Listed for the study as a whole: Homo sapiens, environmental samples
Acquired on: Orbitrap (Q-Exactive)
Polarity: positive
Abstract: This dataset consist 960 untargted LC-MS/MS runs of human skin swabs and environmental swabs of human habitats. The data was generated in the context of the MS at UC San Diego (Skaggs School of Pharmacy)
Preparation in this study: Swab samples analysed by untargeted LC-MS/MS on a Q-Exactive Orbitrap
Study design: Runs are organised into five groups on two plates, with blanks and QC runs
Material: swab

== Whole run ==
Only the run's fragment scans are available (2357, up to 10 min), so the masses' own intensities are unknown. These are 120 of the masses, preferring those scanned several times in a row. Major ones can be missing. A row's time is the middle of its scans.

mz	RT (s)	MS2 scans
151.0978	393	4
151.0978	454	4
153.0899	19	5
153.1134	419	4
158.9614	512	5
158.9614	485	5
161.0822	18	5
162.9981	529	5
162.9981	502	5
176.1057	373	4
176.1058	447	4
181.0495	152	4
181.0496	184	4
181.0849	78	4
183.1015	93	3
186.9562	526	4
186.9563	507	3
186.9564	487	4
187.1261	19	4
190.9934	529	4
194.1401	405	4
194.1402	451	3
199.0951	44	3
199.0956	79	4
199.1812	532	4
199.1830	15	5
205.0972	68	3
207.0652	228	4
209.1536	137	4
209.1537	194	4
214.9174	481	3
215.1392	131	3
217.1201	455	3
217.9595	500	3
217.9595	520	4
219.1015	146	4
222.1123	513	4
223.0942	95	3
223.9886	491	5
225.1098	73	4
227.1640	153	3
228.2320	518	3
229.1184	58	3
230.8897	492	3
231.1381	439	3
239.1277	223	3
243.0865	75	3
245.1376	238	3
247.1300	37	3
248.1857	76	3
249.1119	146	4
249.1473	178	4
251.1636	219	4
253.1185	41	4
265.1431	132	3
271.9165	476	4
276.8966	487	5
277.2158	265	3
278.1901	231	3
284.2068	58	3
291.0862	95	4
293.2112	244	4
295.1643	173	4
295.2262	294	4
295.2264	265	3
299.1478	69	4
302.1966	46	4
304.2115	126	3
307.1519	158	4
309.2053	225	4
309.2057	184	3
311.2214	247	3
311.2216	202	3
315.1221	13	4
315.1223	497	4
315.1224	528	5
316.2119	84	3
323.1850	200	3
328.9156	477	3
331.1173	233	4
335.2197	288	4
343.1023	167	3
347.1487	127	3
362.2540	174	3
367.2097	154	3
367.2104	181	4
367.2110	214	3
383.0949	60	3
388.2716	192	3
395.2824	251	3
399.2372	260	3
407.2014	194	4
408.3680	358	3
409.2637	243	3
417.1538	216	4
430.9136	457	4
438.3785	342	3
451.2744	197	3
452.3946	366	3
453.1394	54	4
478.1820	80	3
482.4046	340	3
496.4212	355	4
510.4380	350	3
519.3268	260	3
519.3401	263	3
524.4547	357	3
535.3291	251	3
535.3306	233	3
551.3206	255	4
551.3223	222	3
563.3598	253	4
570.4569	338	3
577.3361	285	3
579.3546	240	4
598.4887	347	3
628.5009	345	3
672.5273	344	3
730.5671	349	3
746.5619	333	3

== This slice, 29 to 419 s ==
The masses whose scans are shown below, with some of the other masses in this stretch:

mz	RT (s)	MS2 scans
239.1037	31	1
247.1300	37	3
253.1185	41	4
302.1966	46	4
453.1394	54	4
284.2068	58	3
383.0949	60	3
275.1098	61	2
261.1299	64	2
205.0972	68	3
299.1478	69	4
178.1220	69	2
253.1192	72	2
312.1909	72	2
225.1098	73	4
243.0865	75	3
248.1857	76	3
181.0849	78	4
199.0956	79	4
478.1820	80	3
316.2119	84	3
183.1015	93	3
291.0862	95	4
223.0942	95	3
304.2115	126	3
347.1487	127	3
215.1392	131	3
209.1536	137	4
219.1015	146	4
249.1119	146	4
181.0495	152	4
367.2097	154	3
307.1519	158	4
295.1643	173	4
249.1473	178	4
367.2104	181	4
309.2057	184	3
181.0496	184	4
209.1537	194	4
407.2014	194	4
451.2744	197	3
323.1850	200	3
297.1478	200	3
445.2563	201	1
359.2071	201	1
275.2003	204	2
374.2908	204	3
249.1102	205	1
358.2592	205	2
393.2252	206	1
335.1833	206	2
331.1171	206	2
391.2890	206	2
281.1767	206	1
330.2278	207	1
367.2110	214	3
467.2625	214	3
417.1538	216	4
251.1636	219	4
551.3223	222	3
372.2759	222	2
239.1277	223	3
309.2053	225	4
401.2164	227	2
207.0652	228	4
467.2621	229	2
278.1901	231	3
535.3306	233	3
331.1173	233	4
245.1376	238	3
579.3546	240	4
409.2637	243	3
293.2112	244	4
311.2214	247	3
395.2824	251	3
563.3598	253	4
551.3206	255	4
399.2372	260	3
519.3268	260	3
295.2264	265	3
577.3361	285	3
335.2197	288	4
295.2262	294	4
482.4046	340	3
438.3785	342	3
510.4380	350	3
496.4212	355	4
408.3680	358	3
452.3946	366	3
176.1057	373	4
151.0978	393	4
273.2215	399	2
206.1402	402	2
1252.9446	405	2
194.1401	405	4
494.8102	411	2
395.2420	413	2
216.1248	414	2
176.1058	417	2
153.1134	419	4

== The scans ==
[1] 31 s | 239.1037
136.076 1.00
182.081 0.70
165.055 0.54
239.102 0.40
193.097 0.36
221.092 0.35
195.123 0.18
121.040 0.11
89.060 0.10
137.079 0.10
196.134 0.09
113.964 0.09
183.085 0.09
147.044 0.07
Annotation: [M+H]+ of C11H14N2O4. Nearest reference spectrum Gly-Tyr, NCC(=O)NC(Cc1ccc(O)cc1)C(=O)O; the fit is partial, so an isomer is as likely.
Peak formulas, by exact mass:
- 136.076 C8H10NO+ (C3H5NO3 lost)
- 147.044 C9H7O2+ (C2H8N2O2 lost)
- 165.055 C9H9O3+ (C2H6N2O lost)
- 182.081 C9H12NO3+ (C2H3NO lost)
- 193.097 C10H13N2O2+ (CH2O2 lost)
- 221.092 C11H13N2O3+ (H2O lost)
- 239.102 C11H15N2O4+ precursor

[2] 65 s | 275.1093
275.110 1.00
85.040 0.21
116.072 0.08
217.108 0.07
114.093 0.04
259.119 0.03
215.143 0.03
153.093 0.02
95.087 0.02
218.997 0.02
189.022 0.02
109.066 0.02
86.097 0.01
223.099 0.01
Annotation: Tentative composition C10H20NaO7+. This scan alone may not settle the call.

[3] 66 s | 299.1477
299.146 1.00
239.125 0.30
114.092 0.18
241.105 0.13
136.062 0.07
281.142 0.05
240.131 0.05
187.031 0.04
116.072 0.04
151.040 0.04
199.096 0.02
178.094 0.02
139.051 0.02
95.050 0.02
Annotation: Tentative composition C13H24NaO6+. This scan alone may not settle the call.

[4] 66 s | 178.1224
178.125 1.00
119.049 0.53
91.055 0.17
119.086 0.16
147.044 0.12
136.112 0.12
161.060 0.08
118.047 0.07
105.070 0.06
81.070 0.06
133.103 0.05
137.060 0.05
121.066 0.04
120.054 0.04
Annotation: Precursor loses C2H2O to 136.112, C3H9N to 119.049. Formula candidates: C11H16NO+, score 0.54. If right, neutral C11H15NO, [M+H]+. Under C11H16NO+: assigned ions: 136.112 C9H14N+, 119.086 C9H11+, 119.049 C8H7O+, 105.070 C8H9+, 91.055 C7H7+, 81.070 C6H9+. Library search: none.

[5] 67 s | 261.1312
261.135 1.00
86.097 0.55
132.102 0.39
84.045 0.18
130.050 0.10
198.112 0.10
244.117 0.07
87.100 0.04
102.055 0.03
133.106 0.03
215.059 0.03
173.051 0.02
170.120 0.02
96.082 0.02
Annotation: By mass alone: 132.102 C6H14NO2+, 102.055 C4H8NO2+, 86.097 C5H12N+, 84.045 C4H6NO+. Commonly read as 86.097 (leucine or isoleucine immonium), 84.045 (glutamate or glutamine fragment), though other structures fit. No formula scored well. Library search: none.

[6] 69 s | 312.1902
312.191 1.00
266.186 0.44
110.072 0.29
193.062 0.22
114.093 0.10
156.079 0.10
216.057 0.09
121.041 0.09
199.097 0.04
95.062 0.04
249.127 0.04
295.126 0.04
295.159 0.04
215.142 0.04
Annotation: Likely formula C15H25N3O4 ([M+H]+, ion C15H26N3O4+).
Peak formulas, by exact mass:
- 110.072 C5H8N3+
- 199.097 C10H15O4+ (C5H11N3 lost)
- 266.186 C14H24N3O2+ (CH2O2 lost)
- 312.191 C15H26N3O4+ precursor
Candidates for C15H25N3O4 [M+H]+, with the chance of each:
- 0.07 O=C(CCCCCCCCO)NC(Cc1cnc[nH]1)C(=O)O (in silico)
- 0.03 CC(O)CCCCCCC(=O)NC(Cc1cnc[nH]1)C(=O)O (in silico)
- 0.90 other

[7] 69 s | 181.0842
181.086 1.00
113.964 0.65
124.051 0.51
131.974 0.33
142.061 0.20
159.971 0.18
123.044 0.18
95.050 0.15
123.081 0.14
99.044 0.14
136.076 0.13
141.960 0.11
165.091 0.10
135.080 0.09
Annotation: Likely formula C10H12O3 ([M+H]+, ion C10H13O3+).

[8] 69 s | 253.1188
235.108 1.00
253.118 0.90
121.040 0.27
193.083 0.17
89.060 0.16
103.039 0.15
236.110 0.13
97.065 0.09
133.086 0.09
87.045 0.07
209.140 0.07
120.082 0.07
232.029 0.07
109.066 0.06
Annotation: Likely formula C12H16N2O4 ([M+H]+, ion C12H17N2O4+).
Peak formulas, by exact mass:
- 87.045 C4H7O2+ (C8H10N2O2 lost)
- 89.060 C4H9O2+ (C8H8N2O2 lost)
- 97.065 C6H9O+ (C6H8N2O3 lost)
- 103.039 C4H7O3+ (C8H10N2O lost)
- 109.066 C7H9O+ (C5H8N2O3 lost)
- 120.082 C8H10N+ (C4H7NO4 lost)
- 121.040 C6H5N2O+ (C6H12O3 lost)
- 133.086 C6H13O3+ (C6H4N2O lost)
- 235.108 C12H15N2O3+ (H2O lost)
- 253.118 C12H17N2O4+ precursor

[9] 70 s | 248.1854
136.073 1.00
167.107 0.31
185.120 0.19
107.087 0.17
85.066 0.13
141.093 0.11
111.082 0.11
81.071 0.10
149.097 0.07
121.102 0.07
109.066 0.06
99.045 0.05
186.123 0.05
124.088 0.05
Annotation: Tentative composition C12H26NO4+.
Peak formulas, by exact mass:
- 149.097 C10H13O+
- 167.107 C10H15O2+

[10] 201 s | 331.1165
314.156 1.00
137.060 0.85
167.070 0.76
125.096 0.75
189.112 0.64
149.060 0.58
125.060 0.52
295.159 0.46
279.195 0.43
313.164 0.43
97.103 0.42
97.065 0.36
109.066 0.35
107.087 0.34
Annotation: By mass alone: 125.060 C7H9O2+, 97.065 C6H9O+. No formula scored well. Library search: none.

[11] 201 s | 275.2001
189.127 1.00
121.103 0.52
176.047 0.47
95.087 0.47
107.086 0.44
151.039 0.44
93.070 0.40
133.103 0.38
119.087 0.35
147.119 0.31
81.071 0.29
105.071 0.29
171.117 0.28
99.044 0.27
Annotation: By mass alone: 171.117 C13H15+, 107.086 C8H11+, 99.044 C5H7O2+, 93.070 C7H9+, 81.071 C6H9+. No formula scored well. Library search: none.

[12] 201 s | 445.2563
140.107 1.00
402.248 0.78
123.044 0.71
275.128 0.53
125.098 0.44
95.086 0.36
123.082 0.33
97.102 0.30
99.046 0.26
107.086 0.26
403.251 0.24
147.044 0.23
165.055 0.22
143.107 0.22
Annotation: By mass alone: 143.107 C8H15O2+, 140.107 C8H14NO+, 123.044 C7H7O2+, 107.086 C8H11+, 97.102 C7H13+, 95.086 C7H11+. No formula scored well. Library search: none.

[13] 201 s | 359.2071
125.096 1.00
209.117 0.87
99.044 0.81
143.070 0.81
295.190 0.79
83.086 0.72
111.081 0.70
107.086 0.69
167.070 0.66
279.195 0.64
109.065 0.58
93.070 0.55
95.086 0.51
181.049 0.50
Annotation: Tentative composition C18H31O7+. This ion alone may not settle the call.
Peak formulas, by exact mass:
- 83.086 C6H11+
- 93.070 C7H9+
- 95.086 C7H11+
- 99.044 C5H7O2+
- 107.086 C8H11+
- 109.065 C7H9O+
- 111.081 C7H11O+
- 143.070 C7H11O3+
- 167.070 C9H11O3+ (C9H20O4 lost)
- 181.049 C9H9O4+
- 209.117 C12H17O3+ (C6H14O4 lost)
- 279.195 C17H27O3+ (CH4O4 lost)
- 295.190 C17H27O4+ (CH2O2 + H2O lost)

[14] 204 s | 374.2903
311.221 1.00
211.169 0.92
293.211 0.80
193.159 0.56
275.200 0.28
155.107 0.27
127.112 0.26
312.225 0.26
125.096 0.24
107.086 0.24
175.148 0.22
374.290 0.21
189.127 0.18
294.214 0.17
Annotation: Tentative composition C20H40NO5+. This scan alone may not settle the call.
Peak formulas, by exact mass:
- 107.086 C8H11+
- 127.112 C8H15O+
- 155.107 C9H15O2+
- 175.148 C13H19+
- 189.127 C13H17O+
- 193.159 C13H21O+
- 211.169 C13H23O2+ (C7H17NO3 lost)
- 275.200 C18H27O2+
- 293.211 C18H29O3+
- 311.221 C18H31O4+
- 374.290 C20H40NO5+ precursor

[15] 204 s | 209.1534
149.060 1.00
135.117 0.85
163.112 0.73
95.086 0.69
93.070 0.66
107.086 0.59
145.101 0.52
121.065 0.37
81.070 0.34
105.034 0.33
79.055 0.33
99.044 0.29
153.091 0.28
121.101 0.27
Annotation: The ion is C13H21O2+.
Peak formulas, by exact mass:
- 79.055 C6H7+ (C7H14O2 lost)
- 81.070 C6H9+ (C7H12O2 lost)
- 93.070 C7H9+ (C6H12O2 lost)
- 95.086 C7H11+ (C6H10O2 lost)
- 99.044 C5H7O2+ (C8H14 lost)
- 105.034 C7H5O+
- 107.086 C8H11+ (C5H10O2 lost)
- 121.065 C8H9O+ (C5H12O lost)
- 121.101 C9H13+ (C4H8O2 lost)
- 135.117 C10H15+ (C3H6O2 lost)
- 145.101 C11H13+
- 153.091 C9H13O2+ (C4H8 lost)
- 163.112 C11H15O+ (C2H6O lost)

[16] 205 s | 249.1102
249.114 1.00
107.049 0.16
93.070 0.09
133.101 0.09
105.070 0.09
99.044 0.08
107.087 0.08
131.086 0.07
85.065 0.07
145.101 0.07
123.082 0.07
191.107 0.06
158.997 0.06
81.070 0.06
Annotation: By mass alone: 133.101 C10H13+, 107.049 C7H7O+, 105.070 C8H9+, 99.044 C5H7O2+, 93.070 C7H9+, 85.065 C5H9O+, 81.070 C6H9+. Formula candidates: C12H16F3O2+, score 0.08. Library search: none.

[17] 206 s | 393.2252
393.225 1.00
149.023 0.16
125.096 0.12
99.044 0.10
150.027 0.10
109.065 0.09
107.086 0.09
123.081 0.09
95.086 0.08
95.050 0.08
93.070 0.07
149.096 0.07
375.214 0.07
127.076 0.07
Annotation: Tentative composition C22H33O6+. This scan alone may not settle the call.
Peak formulas, by exact mass:
- 93.070 C7H9+
- 95.050 C6H7O+
- 95.086 C7H11+
- 99.044 C5H7O2+
- 107.086 C8H11+
- 109.065 C7H9O+
- 127.076 C7H11O2+
- 149.023 C8H5O3+
- 149.096 C10H13O+
- 393.225 C22H33O6+ precursor

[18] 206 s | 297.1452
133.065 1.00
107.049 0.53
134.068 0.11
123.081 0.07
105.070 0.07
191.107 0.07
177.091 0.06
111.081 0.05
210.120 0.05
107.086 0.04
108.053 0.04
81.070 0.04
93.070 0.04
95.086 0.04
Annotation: Formula candidates: C14H21N2O5+, score 0.56; C12H26O6P+, score 0.42. If right, neutral C14H20N2O5, [M+H]+. Under C14H21N2O5+: fragments: 191.107 C12H15O2+, 177.091 C11H13O2+, 133.065 C9H9O+, 111.081 C7H11O+, 107.086 C8H11+, 107.049 C7H7O+, 105.070 C8H9+, 93.070 C7H9+, 81.070 C6H9+. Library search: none.

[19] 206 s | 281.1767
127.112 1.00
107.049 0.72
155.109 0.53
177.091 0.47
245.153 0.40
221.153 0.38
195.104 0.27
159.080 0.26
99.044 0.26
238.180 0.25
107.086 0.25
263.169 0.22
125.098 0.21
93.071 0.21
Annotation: By mass alone: 127.112 C8H15O+, 107.086 C8H11+, 107.049 C7H7O+, 99.044 C5H7O2+. No formula scored well. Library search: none.

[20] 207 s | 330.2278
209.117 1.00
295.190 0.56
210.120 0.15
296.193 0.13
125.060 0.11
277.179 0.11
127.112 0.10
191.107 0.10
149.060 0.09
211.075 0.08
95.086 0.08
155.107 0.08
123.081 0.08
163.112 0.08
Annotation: Likely formula C17H28O5 ([M+NH4]+, ion C17H32NO5+). Much of the strong signal is not assigned to this ion.

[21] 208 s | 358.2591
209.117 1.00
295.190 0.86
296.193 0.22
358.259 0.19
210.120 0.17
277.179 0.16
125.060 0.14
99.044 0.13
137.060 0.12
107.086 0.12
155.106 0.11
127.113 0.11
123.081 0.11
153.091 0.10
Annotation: Likely formula C19H32O5 ([M+NH4]+, ion C19H36NO5+). This scan alone may not settle the call.
Peak formulas, by exact mass:
- 99.044 C5H7O2+
- 107.086 C8H11+
- 125.060 C7H9O2+
- 137.060 C8H9O2+
- 153.091 C9H13O2+
- 155.106 C9H15O2+
- 277.179 C17H25O3+
- 295.190 C17H27O4+
- 358.259 C19H36NO5+ precursor

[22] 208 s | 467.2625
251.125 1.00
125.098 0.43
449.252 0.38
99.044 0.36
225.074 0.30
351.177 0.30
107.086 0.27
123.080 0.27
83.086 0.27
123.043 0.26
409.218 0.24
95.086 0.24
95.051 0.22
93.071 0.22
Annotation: Precursor loses H2O to 449.252. By mass alone: 107.086 C8H11+, 99.044 C5H7O2+, 95.086 C7H11+, 83.086 C6H11+. No formula scored well. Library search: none.

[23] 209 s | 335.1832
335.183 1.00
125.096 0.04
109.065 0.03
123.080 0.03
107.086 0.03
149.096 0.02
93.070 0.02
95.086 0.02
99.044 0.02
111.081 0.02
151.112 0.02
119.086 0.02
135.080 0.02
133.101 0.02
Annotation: Elutes with scan 20, and together they fit one molecule, C17H28O5, as [M+NH4]+ there and [M+Na]+ here. The ion is then C17H28NaO5+.
Peak formulas, by exact mass:
- 93.070 C7H9+
- 95.086 C7H11+
- 99.044 C5H7O2+
- 107.086 C8H11+
- 109.065 C7H9O+
- 111.081 C7H11O+
- 119.086 C9H11+
- 133.101 C10H13+
- 149.096 C10H13O+ (C7H15NaO4 lost)
- 151.112 C10H15O+ (C7H13NaO4 lost)
- 335.183 C17H28NaO5+ precursor

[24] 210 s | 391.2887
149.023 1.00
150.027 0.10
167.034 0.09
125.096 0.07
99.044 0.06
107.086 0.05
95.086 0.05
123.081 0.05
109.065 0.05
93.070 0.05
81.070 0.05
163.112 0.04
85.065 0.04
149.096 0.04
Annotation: By mass alone: 109.065 C7H9O+, 107.086 C8H11+, 99.044 C5H7O2+, 95.086 C7H11+. No formula scored well. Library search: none.

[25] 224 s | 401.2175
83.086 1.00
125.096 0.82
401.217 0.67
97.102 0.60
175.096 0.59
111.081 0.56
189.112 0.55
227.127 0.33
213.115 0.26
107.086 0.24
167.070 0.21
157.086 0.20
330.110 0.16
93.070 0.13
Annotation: Tentative composition C20H33O8+.
Peak formulas, by exact mass:
- 83.086 C6H11+
- 93.070 C7H9+
- 97.102 C7H13+
- 107.086 C8H11+
- 111.081 C7H11O+
- 157.086 C8H13O3+
- 167.070 C9H11O3+
- 175.096 C8H15O4+
- 189.112 C9H17O4+
- 227.127 C12H19O4+ (C8H14O4 lost)
- 401.217 C20H33O8+ precursor

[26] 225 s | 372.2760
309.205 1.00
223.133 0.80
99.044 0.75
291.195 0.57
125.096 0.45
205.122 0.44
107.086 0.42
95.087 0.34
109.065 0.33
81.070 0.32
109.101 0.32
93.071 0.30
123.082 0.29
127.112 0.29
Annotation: Tentative composition C20H38NO5+. This scan alone may not settle the call.
Peak formulas, by exact mass:
- 81.070 C6H9+
- 99.044 C5H7O2+
- 107.086 C8H11+
- 109.065 C7H9O+
- 109.101 C8H13+
- 127.112 C8H15O+
- 291.195 C18H27O3+
- 309.205 C18H29O4+

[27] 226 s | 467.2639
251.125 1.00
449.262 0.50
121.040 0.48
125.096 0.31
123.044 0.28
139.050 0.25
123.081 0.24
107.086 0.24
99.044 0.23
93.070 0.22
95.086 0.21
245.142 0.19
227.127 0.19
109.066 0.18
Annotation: Tentative composition C25H39O8+. This scan alone may not settle the call.

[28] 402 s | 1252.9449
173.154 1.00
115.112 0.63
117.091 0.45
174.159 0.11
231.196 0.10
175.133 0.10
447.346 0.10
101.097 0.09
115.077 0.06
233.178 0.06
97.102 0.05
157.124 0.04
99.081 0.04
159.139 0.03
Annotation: By mass alone: 173.154 C10H21O2+, 117.091 C6H13O2+, 115.112 C7H15O+, 101.097 C6H13O+. No formula scored well. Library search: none.

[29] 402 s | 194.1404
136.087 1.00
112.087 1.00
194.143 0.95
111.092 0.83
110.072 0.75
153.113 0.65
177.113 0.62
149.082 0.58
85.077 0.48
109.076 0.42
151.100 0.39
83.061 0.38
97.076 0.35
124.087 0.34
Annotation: Precursor loses NH3 to 177.113, C2H7N to 149.082. Formula candidates: C9H16N5+, score 0.83. Under C9H16N5+: assigned ions: 153.113 C7H13N4+, 149.082 C7H9N4+, 136.087 C7H10N3+, 124.087 C6H10N3+, 112.087 C5H10N3+, 111.092 C6H11N2+, 110.072 C5H8N3+, 109.076 C6H9N2+, 97.076 C5H9N2+, 85.077 C4H9N2+, 83.061 C4H7N2+. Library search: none.

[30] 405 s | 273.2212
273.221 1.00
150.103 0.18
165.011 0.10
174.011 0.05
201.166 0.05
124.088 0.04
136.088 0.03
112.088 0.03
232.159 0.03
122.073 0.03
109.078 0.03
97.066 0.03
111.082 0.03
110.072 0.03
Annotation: Tentative composition C19H29O+. This scan alone may not settle the call.

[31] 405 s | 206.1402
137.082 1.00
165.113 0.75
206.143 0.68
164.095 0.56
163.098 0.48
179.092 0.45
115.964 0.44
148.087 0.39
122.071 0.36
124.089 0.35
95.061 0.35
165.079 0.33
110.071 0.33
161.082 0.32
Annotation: Precursor loses C2H7N to 161.082. By mass alone: 165.113 C8H13N4+, 161.082 C8H9N4+, 148.087 C8H10N3+, 137.082 C6H9N4+, 122.071 C6H8N3+, 110.071 C5H8N3+, 95.061 C5H7N2+. Commonly read as 110.071 (histidine immonium), though other structures fit. No formula scored well. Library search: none.

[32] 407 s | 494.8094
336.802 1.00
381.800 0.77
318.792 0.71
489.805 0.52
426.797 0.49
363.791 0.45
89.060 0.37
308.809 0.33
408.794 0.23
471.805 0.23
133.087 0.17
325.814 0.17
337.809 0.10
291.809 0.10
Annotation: Reads as inorganic or metal-containing ion.

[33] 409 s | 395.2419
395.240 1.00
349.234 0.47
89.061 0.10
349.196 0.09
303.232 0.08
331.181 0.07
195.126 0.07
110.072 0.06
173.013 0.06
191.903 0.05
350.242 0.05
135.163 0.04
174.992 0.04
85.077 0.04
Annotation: Tentative composition C20H36NaO6+. This scan alone may not settle the call.
Peak formulas, by exact mass:
- 303.232 C20H31O2+
- 349.234 C19H34NaO4+ (CH2O2 lost)
- 395.240 C20H36NaO6+ precursor

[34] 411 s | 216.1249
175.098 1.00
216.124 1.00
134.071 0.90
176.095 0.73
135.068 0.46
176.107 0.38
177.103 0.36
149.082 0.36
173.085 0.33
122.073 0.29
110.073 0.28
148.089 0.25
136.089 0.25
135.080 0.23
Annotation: Tentative composition C11H14N5+. The call may need more than this one scan. Much of the strong signal is not assigned to this ion.

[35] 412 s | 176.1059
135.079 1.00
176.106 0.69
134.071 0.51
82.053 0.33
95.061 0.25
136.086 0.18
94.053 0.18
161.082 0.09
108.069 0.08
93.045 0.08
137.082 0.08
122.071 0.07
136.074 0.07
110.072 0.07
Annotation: By mass alone: 161.082 C8H9N4+, 137.082 C6H9N4+, 134.071 C7H8N3+, 122.071 C6H8N3+, 110.072 C5H8N3+. No formula scored well. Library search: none.

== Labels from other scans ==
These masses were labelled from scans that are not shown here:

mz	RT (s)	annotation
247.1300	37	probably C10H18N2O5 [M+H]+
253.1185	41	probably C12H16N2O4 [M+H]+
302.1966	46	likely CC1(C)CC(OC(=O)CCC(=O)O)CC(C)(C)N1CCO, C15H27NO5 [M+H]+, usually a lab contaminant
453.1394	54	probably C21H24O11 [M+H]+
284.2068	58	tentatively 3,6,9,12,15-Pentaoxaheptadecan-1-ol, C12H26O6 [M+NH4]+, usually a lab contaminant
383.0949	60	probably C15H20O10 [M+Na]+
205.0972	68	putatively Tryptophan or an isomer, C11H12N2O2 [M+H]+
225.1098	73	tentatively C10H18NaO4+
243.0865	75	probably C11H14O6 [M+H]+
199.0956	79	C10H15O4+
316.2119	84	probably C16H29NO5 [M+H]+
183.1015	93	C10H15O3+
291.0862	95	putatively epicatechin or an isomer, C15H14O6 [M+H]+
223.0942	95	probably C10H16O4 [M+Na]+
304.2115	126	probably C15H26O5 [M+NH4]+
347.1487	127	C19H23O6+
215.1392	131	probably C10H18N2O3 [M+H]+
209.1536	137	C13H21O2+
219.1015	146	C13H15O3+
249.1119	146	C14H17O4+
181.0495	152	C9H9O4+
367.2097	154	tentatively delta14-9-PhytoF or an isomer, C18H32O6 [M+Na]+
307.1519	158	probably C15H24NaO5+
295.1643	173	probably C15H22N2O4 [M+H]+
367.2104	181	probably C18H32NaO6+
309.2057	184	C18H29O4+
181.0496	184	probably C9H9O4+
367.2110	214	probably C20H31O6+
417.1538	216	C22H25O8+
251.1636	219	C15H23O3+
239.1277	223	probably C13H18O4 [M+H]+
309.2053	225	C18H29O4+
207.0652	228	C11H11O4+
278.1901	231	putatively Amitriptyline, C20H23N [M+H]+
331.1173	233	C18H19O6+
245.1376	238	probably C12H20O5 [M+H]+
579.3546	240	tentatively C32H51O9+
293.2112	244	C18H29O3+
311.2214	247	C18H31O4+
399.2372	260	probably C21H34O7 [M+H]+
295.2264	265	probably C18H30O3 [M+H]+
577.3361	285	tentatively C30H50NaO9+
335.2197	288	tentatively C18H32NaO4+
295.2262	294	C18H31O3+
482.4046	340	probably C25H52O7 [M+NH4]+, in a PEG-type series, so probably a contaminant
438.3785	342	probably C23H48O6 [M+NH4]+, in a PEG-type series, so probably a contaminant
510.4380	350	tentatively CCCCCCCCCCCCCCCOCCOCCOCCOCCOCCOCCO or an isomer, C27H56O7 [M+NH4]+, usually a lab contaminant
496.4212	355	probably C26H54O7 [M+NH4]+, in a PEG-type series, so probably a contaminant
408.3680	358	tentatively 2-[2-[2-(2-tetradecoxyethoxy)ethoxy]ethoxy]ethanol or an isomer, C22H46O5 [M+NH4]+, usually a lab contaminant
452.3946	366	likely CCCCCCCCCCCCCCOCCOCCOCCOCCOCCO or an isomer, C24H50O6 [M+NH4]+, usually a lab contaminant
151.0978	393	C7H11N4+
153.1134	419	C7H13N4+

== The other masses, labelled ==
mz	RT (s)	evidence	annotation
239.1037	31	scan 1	tentatively Gly-Tyr or an isomer, C11H14N2O4 [M+H]+
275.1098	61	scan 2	tentatively C10H20NaO7+
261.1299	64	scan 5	unknown
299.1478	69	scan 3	tentatively C13H24NaO6+
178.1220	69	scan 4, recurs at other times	unknown (perhaps background, or a peak's tail)
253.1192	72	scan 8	probably C12H16N2O4 [M+H]+
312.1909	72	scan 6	probably C15H25N3O4 [M+H]+
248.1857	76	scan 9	tentatively C12H26NO4+
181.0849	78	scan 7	probably C10H12O3 [M+H]+
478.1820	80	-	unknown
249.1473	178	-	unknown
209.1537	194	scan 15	C13H21O2+
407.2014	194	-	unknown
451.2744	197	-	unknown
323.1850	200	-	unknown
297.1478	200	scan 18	unknown
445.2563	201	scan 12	unknown
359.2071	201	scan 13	tentatively C18H31O7+
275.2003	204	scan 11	unknown
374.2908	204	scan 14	tentatively C20H40NO5+
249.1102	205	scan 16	unknown
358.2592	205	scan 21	probably C19H32O5 [M+NH4]+
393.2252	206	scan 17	tentatively C22H33O6+
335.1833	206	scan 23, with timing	probably [M+Na]+ of the molecule that gives 330.2278 (C17H28O5)
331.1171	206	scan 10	unknown
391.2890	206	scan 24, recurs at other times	unknown (perhaps background, or a peak's tail)
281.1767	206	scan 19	unknown
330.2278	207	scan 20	probably C17H28O5 [M+NH4]+ (the spectrum may be mixed)
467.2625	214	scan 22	unknown
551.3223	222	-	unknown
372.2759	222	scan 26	tentatively C20H38NO5+
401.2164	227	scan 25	tentatively C20H33O8+
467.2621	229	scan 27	tentatively C25H39O8+
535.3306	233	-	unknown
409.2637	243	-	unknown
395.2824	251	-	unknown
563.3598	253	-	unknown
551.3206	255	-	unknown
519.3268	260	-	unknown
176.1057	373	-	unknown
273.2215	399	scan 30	tentatively C19H29O+
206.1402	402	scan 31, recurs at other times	unknown (perhaps background, or a peak's tail)
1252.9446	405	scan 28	unknown
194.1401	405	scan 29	unknown
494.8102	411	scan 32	probably an inorganic or metal-containing ion
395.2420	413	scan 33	tentatively C20H36NaO6+
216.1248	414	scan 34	tentatively C11H14N5+ (the spectrum may be mixed)
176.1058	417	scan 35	unknown

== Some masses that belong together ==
- At 207 s, 2 masses probably come from one molecule, C17H28O5: 330.2278 [M+NH4]+ and 335.1833 [M+Na]+.